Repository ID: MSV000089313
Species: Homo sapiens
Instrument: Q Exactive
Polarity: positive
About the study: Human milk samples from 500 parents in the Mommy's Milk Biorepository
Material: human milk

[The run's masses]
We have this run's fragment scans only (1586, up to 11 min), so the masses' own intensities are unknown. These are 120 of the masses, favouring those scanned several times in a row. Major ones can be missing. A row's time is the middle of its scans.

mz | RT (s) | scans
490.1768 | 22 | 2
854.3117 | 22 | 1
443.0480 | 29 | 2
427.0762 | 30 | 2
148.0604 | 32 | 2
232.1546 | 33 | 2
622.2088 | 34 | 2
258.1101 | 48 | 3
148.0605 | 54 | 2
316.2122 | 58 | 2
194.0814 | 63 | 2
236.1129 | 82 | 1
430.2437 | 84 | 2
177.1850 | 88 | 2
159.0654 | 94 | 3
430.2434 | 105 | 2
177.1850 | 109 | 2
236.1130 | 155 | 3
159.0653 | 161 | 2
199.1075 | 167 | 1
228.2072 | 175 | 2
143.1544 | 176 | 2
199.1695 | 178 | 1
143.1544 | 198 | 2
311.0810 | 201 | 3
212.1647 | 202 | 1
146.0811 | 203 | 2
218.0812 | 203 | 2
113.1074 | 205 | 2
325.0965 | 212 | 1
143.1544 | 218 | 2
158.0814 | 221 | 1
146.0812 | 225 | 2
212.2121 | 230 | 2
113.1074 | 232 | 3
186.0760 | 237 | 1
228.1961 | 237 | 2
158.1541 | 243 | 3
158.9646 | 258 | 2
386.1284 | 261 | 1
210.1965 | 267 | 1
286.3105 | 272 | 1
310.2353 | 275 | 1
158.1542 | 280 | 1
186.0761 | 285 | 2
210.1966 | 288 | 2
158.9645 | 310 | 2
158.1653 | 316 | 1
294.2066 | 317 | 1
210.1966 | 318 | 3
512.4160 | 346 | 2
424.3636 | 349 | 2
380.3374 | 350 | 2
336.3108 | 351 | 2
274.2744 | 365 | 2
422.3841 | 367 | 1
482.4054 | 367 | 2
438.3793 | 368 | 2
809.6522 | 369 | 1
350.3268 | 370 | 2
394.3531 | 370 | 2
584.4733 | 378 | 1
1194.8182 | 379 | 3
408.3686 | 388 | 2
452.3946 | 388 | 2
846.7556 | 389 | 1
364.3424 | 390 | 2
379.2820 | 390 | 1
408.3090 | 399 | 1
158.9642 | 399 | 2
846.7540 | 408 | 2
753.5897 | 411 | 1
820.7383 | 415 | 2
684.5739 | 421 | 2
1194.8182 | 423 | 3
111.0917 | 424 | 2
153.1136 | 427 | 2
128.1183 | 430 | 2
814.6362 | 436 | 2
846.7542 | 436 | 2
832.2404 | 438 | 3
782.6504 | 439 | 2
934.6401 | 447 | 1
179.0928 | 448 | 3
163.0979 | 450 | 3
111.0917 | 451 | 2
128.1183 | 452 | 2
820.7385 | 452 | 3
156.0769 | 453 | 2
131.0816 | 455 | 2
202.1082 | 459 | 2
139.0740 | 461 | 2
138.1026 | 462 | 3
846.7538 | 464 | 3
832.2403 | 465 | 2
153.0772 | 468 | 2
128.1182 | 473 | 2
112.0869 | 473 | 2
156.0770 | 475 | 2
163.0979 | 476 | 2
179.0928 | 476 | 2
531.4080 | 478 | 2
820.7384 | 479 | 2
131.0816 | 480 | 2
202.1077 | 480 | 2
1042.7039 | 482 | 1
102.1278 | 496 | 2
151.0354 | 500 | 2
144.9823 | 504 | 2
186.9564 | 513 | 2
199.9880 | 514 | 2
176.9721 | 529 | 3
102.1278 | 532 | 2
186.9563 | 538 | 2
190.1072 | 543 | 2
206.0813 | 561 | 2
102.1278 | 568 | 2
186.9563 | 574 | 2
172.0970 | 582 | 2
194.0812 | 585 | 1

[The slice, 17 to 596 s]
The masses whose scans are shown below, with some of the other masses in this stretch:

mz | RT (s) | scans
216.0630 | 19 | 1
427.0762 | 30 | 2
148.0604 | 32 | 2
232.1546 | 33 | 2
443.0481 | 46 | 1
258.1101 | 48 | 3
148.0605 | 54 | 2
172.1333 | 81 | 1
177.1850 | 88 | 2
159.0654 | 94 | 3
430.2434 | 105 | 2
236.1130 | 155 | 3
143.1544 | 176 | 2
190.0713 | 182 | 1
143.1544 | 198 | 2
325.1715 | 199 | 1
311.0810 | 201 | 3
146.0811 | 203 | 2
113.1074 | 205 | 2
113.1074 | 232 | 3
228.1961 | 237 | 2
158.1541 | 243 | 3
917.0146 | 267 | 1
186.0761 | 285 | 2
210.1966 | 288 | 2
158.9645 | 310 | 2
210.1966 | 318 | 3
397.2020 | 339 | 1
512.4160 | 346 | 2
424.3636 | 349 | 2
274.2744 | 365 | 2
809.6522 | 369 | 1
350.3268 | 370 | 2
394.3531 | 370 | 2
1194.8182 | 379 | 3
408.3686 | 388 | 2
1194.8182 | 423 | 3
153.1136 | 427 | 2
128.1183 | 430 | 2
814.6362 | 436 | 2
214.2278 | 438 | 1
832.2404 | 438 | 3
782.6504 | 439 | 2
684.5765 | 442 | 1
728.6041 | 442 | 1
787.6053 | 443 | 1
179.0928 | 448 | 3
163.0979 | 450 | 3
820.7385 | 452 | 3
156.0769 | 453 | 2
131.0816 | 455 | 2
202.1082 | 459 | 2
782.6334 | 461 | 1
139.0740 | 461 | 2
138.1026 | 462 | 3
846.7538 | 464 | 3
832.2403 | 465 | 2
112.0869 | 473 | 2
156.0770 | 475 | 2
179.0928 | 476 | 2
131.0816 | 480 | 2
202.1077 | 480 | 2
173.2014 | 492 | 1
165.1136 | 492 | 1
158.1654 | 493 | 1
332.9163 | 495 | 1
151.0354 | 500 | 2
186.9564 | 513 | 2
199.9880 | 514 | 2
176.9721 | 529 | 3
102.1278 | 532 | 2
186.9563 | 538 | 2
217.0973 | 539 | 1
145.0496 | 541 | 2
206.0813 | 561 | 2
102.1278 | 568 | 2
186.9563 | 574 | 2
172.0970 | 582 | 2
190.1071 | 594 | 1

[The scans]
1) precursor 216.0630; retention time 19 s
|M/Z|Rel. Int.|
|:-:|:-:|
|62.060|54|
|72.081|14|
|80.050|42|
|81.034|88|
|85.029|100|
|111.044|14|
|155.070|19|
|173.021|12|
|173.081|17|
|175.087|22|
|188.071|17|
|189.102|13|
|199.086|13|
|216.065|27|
Ion C12H10NO3+, likely [M+H]+ of C12H9NO3; structure open. Estimated probability 0.82.
Assigned peaks: 80.050 C5H6N+; 81.034 C5H5O+; 85.029 C4H5O2+; 111.044 C6H7O2+; 188.071 C11H10NO2+ (loss of CO); 216.065 precursor

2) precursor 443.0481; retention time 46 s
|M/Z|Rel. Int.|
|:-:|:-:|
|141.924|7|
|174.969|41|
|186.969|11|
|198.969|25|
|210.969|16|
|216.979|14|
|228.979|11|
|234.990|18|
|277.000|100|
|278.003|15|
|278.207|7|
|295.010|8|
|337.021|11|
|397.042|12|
Losses from the precursor: CH2O2 to 397.042. No confident formula. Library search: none.

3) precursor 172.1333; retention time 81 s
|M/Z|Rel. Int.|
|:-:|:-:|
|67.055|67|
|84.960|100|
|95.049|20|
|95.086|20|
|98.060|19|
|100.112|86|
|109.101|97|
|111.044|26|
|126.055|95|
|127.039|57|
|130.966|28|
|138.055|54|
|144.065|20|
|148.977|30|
Composition C9H18NO2+; not identified further. May be an in-source fragment. Estimated probability 1.00.
Assigned peaks: 67.055 C5H7+; 95.049 C6H7O+; 95.086 C7H11+ (loss of C2H7NO2); 109.101 C8H13+ (loss of CH5NO2)

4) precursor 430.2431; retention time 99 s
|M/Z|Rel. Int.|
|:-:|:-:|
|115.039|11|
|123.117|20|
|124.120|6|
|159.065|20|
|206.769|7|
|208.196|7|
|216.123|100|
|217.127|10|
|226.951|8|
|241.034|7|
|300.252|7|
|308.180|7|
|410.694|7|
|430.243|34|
Tentatively COC(=O)CCC(=O)OCCN1C(C)(C)CC(OC(=O)CCC(=O)OC)CC1(C)C (C21H35NO8, [M+H]+). Estimated probability 0.61. Likely class: Carboxylic acids and derivatives. This scan alone may not settle the call.
Assigned peaks: 115.039 C5H7O3+; 123.117 C9H15+; 159.065 C7H11O4+; 216.123 C10H18NO4+; 430.243 precursor
Ranked candidates for C21H35NO8 [M+H]+: COC(=O)CCC(=O)OCCN1C(C)(C)CC(OC(=O)CCC(=O)OC)CC1(C)C 61%; not listed 39%

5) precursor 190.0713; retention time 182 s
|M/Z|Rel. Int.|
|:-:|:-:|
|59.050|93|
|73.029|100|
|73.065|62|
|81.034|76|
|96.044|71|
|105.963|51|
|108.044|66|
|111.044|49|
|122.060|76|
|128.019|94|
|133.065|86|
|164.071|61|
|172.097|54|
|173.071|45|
Ion C7H12NO5+, likely [M+H]+ of C7H11NO5; structure open. Estimated probability 0.79.
Assigned peaks: 59.050 C3H7O+; 73.029 C3H5O2+; 73.065 C4H9O+; 81.034 C5H5O+; 96.044 C5H6NO+ (loss of C2H6O4); 108.044 C6H6NO+; 111.044 C6H7O2+ (loss of CH5NO3)

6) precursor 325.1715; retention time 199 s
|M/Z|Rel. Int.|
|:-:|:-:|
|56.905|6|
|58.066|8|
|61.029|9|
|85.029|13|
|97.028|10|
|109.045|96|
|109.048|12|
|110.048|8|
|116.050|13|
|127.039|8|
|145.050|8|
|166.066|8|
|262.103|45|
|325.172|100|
Citalopram, CN(C)CCCC1(c2ccc(F)cc2)OCc2cc(C#N)ccc21; C20H21FN2O, [M+H]+. No standard was run. Estimated probability 0.91. Likely class: Benzene and substituted derivatives. This scan alone may not settle the call.
Assigned peaks: 58.066 C3H8N+ dimethyliminium; 109.045 C7H6F+ fluorobenzyl; 116.050 C8H6N+; 166.066 C9H9FNO+; 262.103 C18H13FN+; 325.172 precursor
Ranked candidates for C20H21FN2O [M+H]+: Citalopram, CN(C)CCCC1(c2ccc(F)cc2)OCc2cc(C#N)ccc21 91%; not listed 9%

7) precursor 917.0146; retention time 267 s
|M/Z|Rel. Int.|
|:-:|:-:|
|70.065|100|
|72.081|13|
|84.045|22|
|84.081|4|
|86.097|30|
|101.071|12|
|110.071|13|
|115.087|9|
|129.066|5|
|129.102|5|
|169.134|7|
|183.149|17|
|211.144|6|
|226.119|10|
Fragments with one fitting formula: 169.134 C9H17N2O+, 115.087 C5H11N2O+, 110.071 C5H8N3+, 101.071 C4H9N2O+, 86.097 C5H12N+, 84.045 C4H6NO+, 72.081 C4H10N+, 70.065 C4H8N+. No confident formula. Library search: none.

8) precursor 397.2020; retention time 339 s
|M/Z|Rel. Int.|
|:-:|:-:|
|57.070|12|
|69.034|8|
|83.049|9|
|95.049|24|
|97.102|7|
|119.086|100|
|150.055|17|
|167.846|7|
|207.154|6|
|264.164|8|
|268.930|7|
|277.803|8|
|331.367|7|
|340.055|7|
Fragments with one fitting formula: 119.086 C9H11+, 97.102 C7H13+, 95.049 C6H7O+, 83.049 C5H7O+, 69.034 C4H5O+, 57.070 C4H9+. No confident formula. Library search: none.

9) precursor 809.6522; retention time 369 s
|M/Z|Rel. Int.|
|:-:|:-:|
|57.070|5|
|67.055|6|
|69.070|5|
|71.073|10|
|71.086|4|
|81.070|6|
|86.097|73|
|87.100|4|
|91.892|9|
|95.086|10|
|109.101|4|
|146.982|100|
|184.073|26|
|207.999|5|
Fragments with one fitting formula: 95.086 C7H11+, 86.097 C5H12N+, 81.070 C6H9+, 67.055 C5H7+. No confident formula. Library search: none.

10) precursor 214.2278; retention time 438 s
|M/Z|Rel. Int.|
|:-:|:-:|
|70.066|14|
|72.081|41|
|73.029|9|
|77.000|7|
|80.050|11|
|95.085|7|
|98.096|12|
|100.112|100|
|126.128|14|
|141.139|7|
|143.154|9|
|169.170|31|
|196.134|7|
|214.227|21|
Ion C12H28N3+, likely [M+H]+ of C12H27N3; structure open. Estimated probability 0.88.
Assigned peaks: 70.066 C4H8N+; 72.081 C4H10N+; 80.050 C5H6N+; 95.085 C7H11+; 98.096 C6H12N+; 100.112 C6H14N+; 126.128 C8H16N+ (loss of C4H12N2); 141.139 C8H17N2+ (loss of C4H11N); 143.154 C8H19N2+ (loss of C4H9N); 169.170 C10H21N2+ (loss of C2H7N); 214.227 precursor

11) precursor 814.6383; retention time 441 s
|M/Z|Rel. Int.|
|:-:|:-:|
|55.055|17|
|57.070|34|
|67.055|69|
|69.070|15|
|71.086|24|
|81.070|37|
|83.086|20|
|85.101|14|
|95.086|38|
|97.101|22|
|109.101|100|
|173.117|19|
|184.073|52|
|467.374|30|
Fragments with one fitting formula: 173.117 C9H17O3+, 109.101 C8H13+, 97.101 C7H13+, 95.086 C7H11+, 85.101 C6H13+, 83.086 C6H11+, 81.070 C6H9+, 71.086 C5H11+, 69.070 C5H9+, 67.055 C5H7+. No confident formula. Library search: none.

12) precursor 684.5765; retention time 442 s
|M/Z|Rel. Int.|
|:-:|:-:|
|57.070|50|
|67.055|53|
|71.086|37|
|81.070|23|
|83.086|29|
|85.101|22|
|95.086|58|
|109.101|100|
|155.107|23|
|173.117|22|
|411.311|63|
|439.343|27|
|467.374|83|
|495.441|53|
Tentative composition C40H78NO7+.
Assigned peaks: 57.070 C4H9+; 67.055 C5H7+; 71.086 C5H11+; 81.070 C6H9+; 83.086 C6H11+; 85.101 C6H13+; 95.086 C7H11+; 109.101 C8H13+; 155.107 C9H15O2+; 173.117 C9H17O3+; 411.311 C24H43O5+; 439.343 C26H47O5+; 467.374 C28H51O5+; 495.441 C31H59O4+

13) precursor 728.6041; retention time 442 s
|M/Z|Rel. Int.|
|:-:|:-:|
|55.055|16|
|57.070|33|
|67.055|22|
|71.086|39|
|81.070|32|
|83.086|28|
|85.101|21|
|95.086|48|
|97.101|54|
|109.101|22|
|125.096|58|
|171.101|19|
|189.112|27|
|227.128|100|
Tentative composition C42H82NO8+. This scan alone may not settle the call. Estimated probability 0.67.
Assigned peaks: 55.055 C4H7+; 57.070 C4H9+; 67.055 C5H7+; 71.086 C5H11+; 81.070 C6H9+; 83.086 C6H11+; 85.101 C6H13+; 95.086 C7H11+; 97.101 C7H13+; 109.101 C8H13+; 125.096 C8H13O+; 171.101 C9H15O3+; 189.112 C9H17O4+; 227.128 C12H19O4+

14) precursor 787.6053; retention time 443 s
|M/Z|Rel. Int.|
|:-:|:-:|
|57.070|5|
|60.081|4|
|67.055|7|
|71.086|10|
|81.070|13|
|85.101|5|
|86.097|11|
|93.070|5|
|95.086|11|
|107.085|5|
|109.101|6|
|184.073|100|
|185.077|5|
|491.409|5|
Composition C44H85NO8P+; not identified further. Estimated probability 0.91. Likely class: Glycerophospholipids. The selected precursor is its M+1 isotope peak.

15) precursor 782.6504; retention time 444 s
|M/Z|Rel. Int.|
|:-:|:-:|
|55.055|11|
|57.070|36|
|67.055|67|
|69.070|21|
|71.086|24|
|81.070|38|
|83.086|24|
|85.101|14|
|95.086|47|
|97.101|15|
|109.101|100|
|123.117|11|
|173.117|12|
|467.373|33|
Tentative composition C46H88NO8+.
Assigned peaks: 55.055 C4H7+; 57.070 C4H9+; 67.055 C5H7+; 69.070 C5H9+; 71.086 C5H11+; 81.070 C6H9+; 83.086 C6H11+; 85.101 C6H13+; 95.086 C7H11+; 97.101 C7H13+; 109.101 C8H13+; 123.117 C9H15+; 173.117 C9H17O3+; 467.373 C28H51O5+

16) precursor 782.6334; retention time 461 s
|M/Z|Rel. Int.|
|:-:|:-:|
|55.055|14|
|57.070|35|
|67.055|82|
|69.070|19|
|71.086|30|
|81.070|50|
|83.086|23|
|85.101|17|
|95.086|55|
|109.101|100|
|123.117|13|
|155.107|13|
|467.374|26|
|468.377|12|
Fragments with one fitting formula: 155.107 C9H15O2+, 123.117 C9H15+, 109.101 C8H13+, 95.086 C7H11+, 85.101 C6H13+, 83.086 C6H11+, 81.070 C6H9+, 71.086 C5H11+, 69.070 C5H9+, 67.055 C5H7+. No confident formula. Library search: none.

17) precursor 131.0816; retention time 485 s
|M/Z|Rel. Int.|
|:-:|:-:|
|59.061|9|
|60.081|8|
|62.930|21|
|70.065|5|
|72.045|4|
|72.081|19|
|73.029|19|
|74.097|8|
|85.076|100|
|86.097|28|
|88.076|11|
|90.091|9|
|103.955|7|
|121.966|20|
Ion C5H11N2O2+, likely [M+H]+ of C5H10N2O2; structure open. Estimated probability 0.92. Likely class: Carboxylic acids and derivatives.
Assigned peaks: 59.061 C2H7N2+ (loss of C3H4O2); 60.081 C3H10N+ (loss of C2HNO2); 70.065 C4H8N+ (loss of CH3NO2); 72.045 C3H6NO+ (loss of C2H5NO); 72.081 C4H10N+ (loss of CHNO2); 73.029 C3H5O2+ (loss of C2H6N2); 85.076 C4H9N2+ (loss of CH2O2); 88.076 C4H10NO+ (loss of HNCO)
Ranked candidates for C5H10N2O2 [M+H]+: 5-methylpyrazolidine-3-carboxylic acid, CC1CC(C(=O)O)NN1 7%; O=C(O)C1CCCNN1 6%; 2-(1-aminoethylideneamino)propanoic acid, CC(N)=NC(C)C(=O)O 3%; not listed 84%

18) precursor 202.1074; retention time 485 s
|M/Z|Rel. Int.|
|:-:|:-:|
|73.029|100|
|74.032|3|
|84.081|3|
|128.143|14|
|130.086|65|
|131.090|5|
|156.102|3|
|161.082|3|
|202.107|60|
Composition C9H16NO4+; not identified further. Estimated probability 1.00. Likely class: Carboxylic acids and derivatives.
Assigned peaks: 73.029 C3H5O2+; 130.086 C6H12NO2+ (loss of C3H4O2); 202.107 precursor

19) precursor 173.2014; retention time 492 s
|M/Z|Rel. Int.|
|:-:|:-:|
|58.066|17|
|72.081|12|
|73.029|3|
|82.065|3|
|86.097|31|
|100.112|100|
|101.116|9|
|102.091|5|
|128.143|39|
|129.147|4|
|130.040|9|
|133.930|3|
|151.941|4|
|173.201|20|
Ion C10H25N2+, likely [M+H]+ of C10H24N2; structure open. Estimated probability 0.98. Likely class: Organonitrogen compounds.
Assigned peaks: 58.066 C3H8N+; 72.081 C4H10N+; 86.097 C5H12N+ (loss of C5H13N); 100.112 C6H14N+ (loss of C4H11N); 128.143 C8H18N+ (loss of C2H7N); 173.201 precursor

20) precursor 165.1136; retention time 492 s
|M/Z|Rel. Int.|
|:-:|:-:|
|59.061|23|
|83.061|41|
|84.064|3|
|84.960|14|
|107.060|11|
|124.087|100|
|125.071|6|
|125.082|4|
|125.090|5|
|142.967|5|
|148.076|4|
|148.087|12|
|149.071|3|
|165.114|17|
Composition C8H13N4+; not identified further. Estimated probability 1.00.
Assigned peaks: 59.061 C2H7N2+; 83.061 C4H7N2+ (loss of C4H6N2); 107.060 C6H7N2+ (loss of C2H6N2); 124.087 C6H10N3+ (loss of C2H3N); 125.082 C5H9N4+ (loss of C3H4); 148.087 C8H10N3+ (loss of NH3); 165.114 precursor

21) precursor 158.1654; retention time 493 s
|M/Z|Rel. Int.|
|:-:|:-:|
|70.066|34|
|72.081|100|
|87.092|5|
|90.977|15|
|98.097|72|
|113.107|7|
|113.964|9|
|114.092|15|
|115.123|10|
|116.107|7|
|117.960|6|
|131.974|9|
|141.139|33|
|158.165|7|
Ion C8H20N3+, likely [M+H]+ of C8H19N3; structure open. Estimated probability 0.83.
Assigned peaks: 70.066 C4H8N+ (loss of C4H12N2); 72.081 C4H10N+ (loss of C4H10N2); 87.092 C4H11N2+ (loss of C4H9N); 98.097 C6H12N+ (loss of C2H8N2); 113.107 C6H13N2+ (loss of C2H7N); 115.123 C6H15N2+ (loss of C2H5N); 141.139 C8H17N2+ (loss of NH3); 158.165 precursor

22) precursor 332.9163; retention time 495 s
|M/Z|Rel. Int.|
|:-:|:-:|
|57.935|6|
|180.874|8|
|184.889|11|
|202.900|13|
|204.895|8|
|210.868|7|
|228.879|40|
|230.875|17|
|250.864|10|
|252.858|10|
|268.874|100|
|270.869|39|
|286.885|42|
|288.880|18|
Reads as inorganic or metal-containing ion. Estimated probability 0.80.

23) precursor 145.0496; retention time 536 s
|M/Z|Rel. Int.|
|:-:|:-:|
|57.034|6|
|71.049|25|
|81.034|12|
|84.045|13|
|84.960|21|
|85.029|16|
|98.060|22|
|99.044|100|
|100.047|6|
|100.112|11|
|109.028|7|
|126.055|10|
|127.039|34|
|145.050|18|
Composition C6H9O4+; not identified further. Estimated probability 1.00.
Assigned peaks: 57.034 C3H5O+ (loss of C3H4O3); 71.049 C4H7O+ (loss of C2H2O3); 81.034 C5H5O+ (loss of CH2O2 + H2O); 85.029 C4H5O2+ (loss of C2H4O2); 99.044 C5H7O2+ (loss of CH2O2); 109.028 C6H5O2+ (loss of 2 H2O); 127.039 C6H7O3+ (loss of H2O); 145.050 precursor

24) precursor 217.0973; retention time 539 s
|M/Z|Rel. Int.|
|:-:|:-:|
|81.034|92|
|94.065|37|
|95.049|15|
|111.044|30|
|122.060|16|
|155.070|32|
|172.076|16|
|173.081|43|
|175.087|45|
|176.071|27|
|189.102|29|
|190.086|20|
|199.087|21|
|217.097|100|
Composition C12H13N2O2+; not identified further. Estimated probability 0.99.
Assigned peaks: 81.034 C5H5O+; 94.065 C6H8N+; 95.049 C6H7O+; 111.044 C6H7O2+; 122.060 C7H8NO+ (loss of C5H5NO); 172.076 C11H10NO+ (loss of CH3NO); 175.087 C10H11N2O+ (loss of C2H2O); 176.071 C10H10NO2+ (loss of C2H3N); 189.102 C11H13N2O+ (loss of CO); 190.086 C11H12NO2+ (loss of HCN); 199.087 C12H11N2O+ (loss of H2O); 217.097 precursor

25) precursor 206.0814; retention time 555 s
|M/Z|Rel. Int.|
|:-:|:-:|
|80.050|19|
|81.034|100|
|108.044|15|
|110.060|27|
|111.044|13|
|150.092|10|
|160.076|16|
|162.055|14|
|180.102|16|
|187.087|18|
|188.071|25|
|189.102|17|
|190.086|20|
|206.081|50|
Ion C11H12NO3+, likely [M+H]+ of C11H11NO3; structure open. Estimated probability 0.71.
Assigned peaks: 80.050 C5H6N+; 81.034 C5H5O+; 108.044 C6H6NO+ (loss of C5H6O2); 110.060 C6H8NO+ (loss of C5H4O2); 111.044 C6H7O2+ (loss of C5H5NO); 150.092 C9H12NO+ (loss of C2O2); 160.076 C10H10NO+ (loss of CH2O2); 162.055 C9H8NO2+ (loss of C2H4O); 188.071 C11H10NO2+ (loss of H2O); 206.081 precursor

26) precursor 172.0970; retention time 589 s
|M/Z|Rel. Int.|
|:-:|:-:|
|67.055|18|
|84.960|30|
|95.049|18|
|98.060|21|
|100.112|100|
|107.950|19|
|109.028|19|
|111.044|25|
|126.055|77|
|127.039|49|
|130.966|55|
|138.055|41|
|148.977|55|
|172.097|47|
Composition C8H14NO3+; not identified further. Estimated probability 0.94.
Assigned peaks: 67.055 C5H7+; 95.049 C6H7O+ (loss of C2H7NO2); 98.060 C5H8NO+ (loss of C3H6O2); 100.112 C6H14N+ (loss of C2O3); 109.028 C6H5O2+; 111.044 C6H7O2+ (loss of C2H7NO); 126.055 C6H8NO2+ (loss of C2H6O); 127.039 C6H7O3+ (loss of C2H7N); 138.055 C7H8NO2+; 172.097 precursor

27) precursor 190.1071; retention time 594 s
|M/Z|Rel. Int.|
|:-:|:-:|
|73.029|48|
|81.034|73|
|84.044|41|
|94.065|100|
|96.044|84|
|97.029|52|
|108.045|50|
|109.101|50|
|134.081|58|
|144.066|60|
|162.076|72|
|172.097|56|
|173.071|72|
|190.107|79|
Losses from the precursor: H2O to 172.097, C2H4 to 162.076, C2H6O to 144.066. Formula candidates: C8H16NO4+ 0.84. The first would be C8H15NO4 as [M+H]+. Under C8H16NO4+: assigned ions: 172.097 C8H14NO3+, 162.076 C6H12NO4+, 144.066 C6H10NO3+, 134.081 C5H12NO3+, 108.045 C6H6NO+, 97.029 C5H5O2+, 96.044 C5H6NO+, 94.065 C6H8N+, 84.044 C4H6NO+, 81.034 C5H5O+, 73.029 C3H5O2+. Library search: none.

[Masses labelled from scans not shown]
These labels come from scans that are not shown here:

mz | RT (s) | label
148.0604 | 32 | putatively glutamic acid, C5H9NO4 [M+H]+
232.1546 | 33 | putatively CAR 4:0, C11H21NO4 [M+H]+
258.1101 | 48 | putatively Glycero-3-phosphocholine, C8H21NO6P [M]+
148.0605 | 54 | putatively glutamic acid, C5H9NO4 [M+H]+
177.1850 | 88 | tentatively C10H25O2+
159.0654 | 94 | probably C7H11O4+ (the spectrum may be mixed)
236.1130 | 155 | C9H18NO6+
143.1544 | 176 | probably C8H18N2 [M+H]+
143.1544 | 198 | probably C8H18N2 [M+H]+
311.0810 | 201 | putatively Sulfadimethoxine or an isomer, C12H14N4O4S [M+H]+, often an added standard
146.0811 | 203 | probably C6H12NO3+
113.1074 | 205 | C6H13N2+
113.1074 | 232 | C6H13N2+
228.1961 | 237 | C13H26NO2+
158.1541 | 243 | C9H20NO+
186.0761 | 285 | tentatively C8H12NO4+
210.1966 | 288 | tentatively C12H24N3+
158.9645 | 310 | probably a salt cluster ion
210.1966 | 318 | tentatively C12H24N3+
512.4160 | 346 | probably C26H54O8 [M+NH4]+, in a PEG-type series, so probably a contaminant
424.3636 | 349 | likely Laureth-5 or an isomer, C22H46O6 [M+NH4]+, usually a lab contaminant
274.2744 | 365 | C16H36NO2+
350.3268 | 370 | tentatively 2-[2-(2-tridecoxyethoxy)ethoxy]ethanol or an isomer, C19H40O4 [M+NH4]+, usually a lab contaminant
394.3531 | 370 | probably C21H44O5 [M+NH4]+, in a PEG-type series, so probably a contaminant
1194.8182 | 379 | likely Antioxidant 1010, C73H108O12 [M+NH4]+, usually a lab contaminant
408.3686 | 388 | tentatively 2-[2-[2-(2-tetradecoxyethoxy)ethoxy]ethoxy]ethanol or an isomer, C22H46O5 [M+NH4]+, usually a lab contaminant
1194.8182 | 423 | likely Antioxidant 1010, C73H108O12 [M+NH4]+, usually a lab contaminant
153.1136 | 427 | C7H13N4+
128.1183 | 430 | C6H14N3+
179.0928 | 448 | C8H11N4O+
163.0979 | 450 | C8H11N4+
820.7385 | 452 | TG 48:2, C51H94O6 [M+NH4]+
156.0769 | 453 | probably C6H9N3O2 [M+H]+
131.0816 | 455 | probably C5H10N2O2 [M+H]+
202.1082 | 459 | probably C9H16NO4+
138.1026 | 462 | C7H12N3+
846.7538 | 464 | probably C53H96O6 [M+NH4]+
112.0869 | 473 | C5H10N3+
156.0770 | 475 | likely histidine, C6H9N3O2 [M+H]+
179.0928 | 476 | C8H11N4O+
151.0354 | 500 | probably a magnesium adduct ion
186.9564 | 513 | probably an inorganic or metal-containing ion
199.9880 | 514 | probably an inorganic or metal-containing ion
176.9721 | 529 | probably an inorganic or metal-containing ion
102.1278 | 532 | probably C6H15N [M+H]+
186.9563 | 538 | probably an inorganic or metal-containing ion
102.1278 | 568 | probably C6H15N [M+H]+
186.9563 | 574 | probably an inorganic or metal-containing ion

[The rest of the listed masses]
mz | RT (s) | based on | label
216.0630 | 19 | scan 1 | probably C12H9NO3 [M+H]+
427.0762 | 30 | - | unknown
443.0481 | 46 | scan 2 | unknown
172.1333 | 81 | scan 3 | C9H18NO2+
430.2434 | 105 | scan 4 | tentatively COC(=O)CCC(=O)OCCN1C(C)(C)CC(OC(=O)CCC(=O)OC)CC1(C)C, C21H35NO8 [M+H]+, usually a lab contaminant
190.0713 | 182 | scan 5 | probably C7H11NO5 [M+H]+
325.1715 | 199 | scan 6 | likely Citalopram, C20H21FN2O [M+H]+
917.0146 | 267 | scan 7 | unknown
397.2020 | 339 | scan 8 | unknown
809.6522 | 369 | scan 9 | unknown
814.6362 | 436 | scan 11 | unknown
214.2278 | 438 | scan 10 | probably C12H27N3 [M+H]+
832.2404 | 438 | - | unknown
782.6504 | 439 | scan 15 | tentatively C46H88NO8+
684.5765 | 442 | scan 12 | tentatively C40H78NO7+
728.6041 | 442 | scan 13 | tentatively C42H82NO8+
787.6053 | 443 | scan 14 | perhaps an isotope peak of C44H85NO8P+
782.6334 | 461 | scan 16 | unknown
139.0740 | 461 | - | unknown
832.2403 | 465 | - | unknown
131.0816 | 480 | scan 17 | probably C5H10N2O2 [M+H]+
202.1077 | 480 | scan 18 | C9H16NO4+
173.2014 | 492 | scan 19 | probably C10H24N2 [M+H]+
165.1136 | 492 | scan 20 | C8H13N4+
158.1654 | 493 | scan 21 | probably C8H19N3 [M+H]+
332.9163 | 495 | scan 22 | probably an inorganic or metal-containing ion
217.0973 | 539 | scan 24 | C12H13N2O2+
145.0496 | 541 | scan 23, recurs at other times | C6H9O4+ (perhaps background, or a peak's tail)
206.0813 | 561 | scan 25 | probably C11H11NO3 [M+H]+
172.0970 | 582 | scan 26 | C8H14NO3+
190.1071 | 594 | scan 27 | unknown